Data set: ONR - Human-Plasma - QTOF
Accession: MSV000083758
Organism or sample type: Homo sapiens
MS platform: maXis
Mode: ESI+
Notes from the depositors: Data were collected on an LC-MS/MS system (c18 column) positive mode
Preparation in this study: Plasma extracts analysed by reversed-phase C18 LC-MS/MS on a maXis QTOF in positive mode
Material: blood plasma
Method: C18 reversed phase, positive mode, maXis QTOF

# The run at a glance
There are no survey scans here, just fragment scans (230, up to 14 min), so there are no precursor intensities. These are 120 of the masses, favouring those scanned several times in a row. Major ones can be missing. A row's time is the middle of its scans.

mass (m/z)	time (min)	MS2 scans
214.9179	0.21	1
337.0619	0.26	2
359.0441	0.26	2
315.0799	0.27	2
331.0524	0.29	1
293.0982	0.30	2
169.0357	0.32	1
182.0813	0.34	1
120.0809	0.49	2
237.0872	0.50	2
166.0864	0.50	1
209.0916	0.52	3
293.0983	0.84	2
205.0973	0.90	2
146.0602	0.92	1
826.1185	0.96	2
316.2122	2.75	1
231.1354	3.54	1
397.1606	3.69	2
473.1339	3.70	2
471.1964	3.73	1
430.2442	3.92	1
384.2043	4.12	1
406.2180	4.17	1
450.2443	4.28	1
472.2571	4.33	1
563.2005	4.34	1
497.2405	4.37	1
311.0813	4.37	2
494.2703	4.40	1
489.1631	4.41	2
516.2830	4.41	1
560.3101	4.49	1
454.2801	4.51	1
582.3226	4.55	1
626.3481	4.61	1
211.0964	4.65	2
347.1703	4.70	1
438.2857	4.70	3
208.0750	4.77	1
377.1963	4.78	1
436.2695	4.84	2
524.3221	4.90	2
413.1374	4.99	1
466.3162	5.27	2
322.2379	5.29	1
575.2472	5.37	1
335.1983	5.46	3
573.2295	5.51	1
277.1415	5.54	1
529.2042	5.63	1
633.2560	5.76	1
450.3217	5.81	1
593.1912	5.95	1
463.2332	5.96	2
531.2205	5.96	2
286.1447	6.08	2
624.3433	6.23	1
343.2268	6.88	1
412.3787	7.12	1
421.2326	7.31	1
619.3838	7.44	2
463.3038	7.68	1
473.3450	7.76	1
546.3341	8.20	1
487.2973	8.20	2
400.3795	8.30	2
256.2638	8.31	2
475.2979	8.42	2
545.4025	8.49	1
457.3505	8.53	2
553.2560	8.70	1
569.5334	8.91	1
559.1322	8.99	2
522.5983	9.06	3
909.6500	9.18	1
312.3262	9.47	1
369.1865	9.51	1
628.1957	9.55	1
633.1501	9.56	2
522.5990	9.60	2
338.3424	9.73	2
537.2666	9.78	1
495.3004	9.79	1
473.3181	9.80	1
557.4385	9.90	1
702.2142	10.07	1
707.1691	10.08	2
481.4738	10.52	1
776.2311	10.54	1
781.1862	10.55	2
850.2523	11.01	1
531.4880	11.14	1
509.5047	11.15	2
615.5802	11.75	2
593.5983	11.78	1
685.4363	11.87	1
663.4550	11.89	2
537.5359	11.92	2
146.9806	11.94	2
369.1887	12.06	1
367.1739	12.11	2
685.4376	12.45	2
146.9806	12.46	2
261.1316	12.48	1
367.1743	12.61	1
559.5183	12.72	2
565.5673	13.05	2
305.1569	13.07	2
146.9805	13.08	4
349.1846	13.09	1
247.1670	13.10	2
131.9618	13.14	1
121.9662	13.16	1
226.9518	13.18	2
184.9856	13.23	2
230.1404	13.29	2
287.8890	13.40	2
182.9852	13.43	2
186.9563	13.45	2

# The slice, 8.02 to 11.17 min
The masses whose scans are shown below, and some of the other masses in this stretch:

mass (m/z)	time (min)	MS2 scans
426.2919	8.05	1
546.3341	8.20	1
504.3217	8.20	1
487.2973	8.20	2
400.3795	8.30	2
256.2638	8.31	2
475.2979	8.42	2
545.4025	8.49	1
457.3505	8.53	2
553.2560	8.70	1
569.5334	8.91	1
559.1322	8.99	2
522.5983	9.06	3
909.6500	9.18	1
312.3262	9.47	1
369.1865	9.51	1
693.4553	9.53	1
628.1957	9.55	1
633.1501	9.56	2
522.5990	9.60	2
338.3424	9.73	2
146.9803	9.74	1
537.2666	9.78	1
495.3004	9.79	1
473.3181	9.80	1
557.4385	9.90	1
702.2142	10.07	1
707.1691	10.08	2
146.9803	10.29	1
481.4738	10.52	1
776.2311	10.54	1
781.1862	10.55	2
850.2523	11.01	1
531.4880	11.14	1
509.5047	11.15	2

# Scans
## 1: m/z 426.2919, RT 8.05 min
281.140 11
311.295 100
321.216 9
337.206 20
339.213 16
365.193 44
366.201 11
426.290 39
Ion formula probably C22H42NaO6+. The selected precursor is its M+1 isotope peak.

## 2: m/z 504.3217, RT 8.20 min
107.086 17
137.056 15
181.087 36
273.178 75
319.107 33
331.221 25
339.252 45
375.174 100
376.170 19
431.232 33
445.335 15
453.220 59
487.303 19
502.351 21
Ion formula probably C31H42N3O3+.

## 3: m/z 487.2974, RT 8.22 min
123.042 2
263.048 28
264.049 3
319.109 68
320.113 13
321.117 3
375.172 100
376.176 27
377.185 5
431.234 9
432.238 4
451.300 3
Tentatively CC(C)(C)c1cc2c(c(C(C)(C)C)c1)OP(=O)(O)Oc1c(cc(C(C)(C)C)cc1C(C)(C)C)C2 (C29H43O4P, [M+H]+). A better scan would help confirm this. Confidence 0.53.
Candidates for C29H43O4P [M+H]+, with the chance of each:
CC(C)(C)c1cc2c(c(C(C)(C)C)c1)OP(=O)(O)Oc1c(cc(C(C)(C)C)cc1C(C)(C)C)C2 (53%)
not listed (47%)
Peak assignments:
263.048 C13H12O4P+
319.109 C17H20O4P+
375.172 C21H28O4P+
431.234 C25H36O4P+

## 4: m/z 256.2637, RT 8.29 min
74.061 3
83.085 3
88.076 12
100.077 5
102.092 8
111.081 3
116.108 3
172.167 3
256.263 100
Likely Palmitamide, CCCCCCCCCCCCCCCC(N)=O or a close isomer (C16H33NO, [M+H]+). Confidence 0.74. Class: Fatty Acyls.
Peak assignments:
74.061 C3H8NO+
83.085 C6H11+
88.076 C4H10NO+
102.092 C5H12NO+
111.081 C7H11O+
256.263 precursor

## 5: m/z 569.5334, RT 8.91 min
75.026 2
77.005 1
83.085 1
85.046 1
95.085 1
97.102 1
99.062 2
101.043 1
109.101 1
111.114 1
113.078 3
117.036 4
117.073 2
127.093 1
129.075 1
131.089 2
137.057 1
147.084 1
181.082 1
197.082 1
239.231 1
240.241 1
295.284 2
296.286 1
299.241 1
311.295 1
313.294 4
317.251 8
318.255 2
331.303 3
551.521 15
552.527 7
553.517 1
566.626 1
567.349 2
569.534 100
By mass alone: 109.101 C8H13+, 95.085 C7H11+, 83.085 C6H11+.

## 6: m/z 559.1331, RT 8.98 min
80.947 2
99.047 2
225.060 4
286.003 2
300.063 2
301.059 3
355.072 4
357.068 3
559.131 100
Reads as siloxane background ion. A better scan would help confirm this. Confidence 0.93.

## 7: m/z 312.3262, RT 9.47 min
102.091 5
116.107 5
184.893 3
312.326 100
C20H42NO+; most likely C20H41NO as [M+H]+. No structure assigned. Confidence 0.90. Class: Fatty Acyls.
Peak assignments:
102.091 C5H12NO+
116.107 C6H14NO+
312.326 precursor

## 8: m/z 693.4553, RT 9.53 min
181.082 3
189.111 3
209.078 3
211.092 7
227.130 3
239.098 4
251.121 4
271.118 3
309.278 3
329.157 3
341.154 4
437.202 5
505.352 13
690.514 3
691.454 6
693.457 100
Composition C37H66NaO10+; not identified further. A better scan would help confirm this.

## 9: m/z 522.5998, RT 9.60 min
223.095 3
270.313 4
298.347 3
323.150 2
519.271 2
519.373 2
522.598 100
Composition C36H76N+; not identified further. A better scan would help confirm this.

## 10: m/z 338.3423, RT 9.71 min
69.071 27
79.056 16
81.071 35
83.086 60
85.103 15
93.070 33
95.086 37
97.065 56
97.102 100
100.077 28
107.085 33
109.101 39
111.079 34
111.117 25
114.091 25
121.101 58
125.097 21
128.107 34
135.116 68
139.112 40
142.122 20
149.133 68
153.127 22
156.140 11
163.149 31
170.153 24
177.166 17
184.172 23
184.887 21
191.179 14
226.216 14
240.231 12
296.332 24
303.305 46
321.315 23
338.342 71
C22H44NO+; most likely C22H43NO as [M+H]+. No structure assigned. Confidence 0.96.
Peak assignments:
69.071 C5H9+
81.071 C6H9+
83.086 C6H11+
93.070 C7H9+
95.086 C7H11+
97.065 C6H9O+
97.102 C7H13+
107.085 C8H11+
109.101 C8H13+
111.117 C8H15+
114.091 C6H12NO+
121.101 C9H13+
128.107 C7H14NO+
135.116 C10H15+
139.112 C9H15O+
149.133 C11H17+
153.127 C10H17O+
163.149 C12H19+
226.216 C14H28NO+
296.332 C20H42N+
303.305 C22H39+
321.315 C22H41O+
338.342 precursor

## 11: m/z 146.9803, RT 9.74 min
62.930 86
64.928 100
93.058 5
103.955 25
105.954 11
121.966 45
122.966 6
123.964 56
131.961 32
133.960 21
Reads as inorganic or metal-containing ion. Confidence 0.80.

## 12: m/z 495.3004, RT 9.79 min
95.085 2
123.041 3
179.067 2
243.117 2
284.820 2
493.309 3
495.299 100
Ion formula probably C33H39N2O2+. A better scan would help confirm this.

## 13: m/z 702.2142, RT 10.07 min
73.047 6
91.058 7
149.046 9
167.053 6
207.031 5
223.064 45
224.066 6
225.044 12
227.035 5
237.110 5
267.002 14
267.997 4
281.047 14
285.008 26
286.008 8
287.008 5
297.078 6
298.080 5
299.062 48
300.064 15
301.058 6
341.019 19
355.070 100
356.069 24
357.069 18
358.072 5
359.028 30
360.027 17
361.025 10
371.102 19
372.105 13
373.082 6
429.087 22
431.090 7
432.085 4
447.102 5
Reads as siloxane background ion. Confidence 0.95.

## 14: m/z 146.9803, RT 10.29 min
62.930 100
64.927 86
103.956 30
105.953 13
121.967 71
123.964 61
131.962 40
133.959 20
Reads as inorganic or metal-containing ion. Confidence 0.80.

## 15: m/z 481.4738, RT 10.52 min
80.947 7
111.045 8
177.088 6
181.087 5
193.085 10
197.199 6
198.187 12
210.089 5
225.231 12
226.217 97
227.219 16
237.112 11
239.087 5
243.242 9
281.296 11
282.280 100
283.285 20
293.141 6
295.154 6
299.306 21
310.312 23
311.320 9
By mass alone: 111.045 C6H7O2+. Tentative formulas, best first: C30H61N2O2+, score 0.43.

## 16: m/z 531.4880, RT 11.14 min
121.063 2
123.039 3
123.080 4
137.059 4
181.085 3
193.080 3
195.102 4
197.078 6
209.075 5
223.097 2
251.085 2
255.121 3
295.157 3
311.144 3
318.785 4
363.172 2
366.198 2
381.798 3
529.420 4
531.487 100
Composition C32H64N2NaO2+; not identified further. Another ion of the same compound would help confirm this.

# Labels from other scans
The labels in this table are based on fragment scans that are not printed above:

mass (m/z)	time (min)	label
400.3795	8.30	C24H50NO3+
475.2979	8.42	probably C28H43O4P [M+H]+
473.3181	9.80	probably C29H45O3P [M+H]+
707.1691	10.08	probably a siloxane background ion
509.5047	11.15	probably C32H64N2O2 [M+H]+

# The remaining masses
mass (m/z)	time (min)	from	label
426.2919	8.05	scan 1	perhaps an isotope peak of C22H42NaO6+
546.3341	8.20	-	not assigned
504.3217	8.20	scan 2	tentatively C31H42N3O3+
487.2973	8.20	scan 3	tentatively CC(C)(C)c1cc2c(c(C(C)(C)C)c1)OP(=O)(O)Oc1c(cc(C(C)(C)C)cc1C(C)(C)C)C2, C29H43O4P [M+H]+, usually a lab contaminant
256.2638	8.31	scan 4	likely Palmitamide or an isomer, C16H33NO [M+H]+, usually a lab contaminant
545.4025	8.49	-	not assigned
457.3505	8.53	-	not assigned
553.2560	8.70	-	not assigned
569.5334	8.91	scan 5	not assigned
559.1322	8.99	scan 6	probably a siloxane background ion
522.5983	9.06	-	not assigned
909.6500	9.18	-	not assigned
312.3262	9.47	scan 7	probably C20H41NO [M+H]+
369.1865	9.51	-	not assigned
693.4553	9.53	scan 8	probably C37H66NaO10+
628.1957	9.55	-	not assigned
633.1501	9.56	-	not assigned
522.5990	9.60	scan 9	probably C36H76N+
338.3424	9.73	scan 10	probably C22H43NO [M+H]+
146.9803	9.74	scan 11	probably an inorganic or metal-containing ion
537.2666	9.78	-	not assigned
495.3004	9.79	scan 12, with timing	tentatively C33H39N2O2+, though it may just be [M+Na]+ of the molecule that gives 473.3181 (C29H45O3P)
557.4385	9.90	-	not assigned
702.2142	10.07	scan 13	probably a siloxane background ion
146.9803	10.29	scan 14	probably an inorganic or metal-containing ion
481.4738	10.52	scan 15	not assigned
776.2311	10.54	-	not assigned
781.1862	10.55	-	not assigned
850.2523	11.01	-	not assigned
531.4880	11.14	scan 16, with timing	probably [M+Na]+ of the molecule that gives 509.5047 (C32H64N2O2)

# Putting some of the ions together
- At 11.15 min, 2 masses probably come from one molecule, C32H64N2O2: 509.5047 [M+H]+ and 531.4880 [M+Na]+.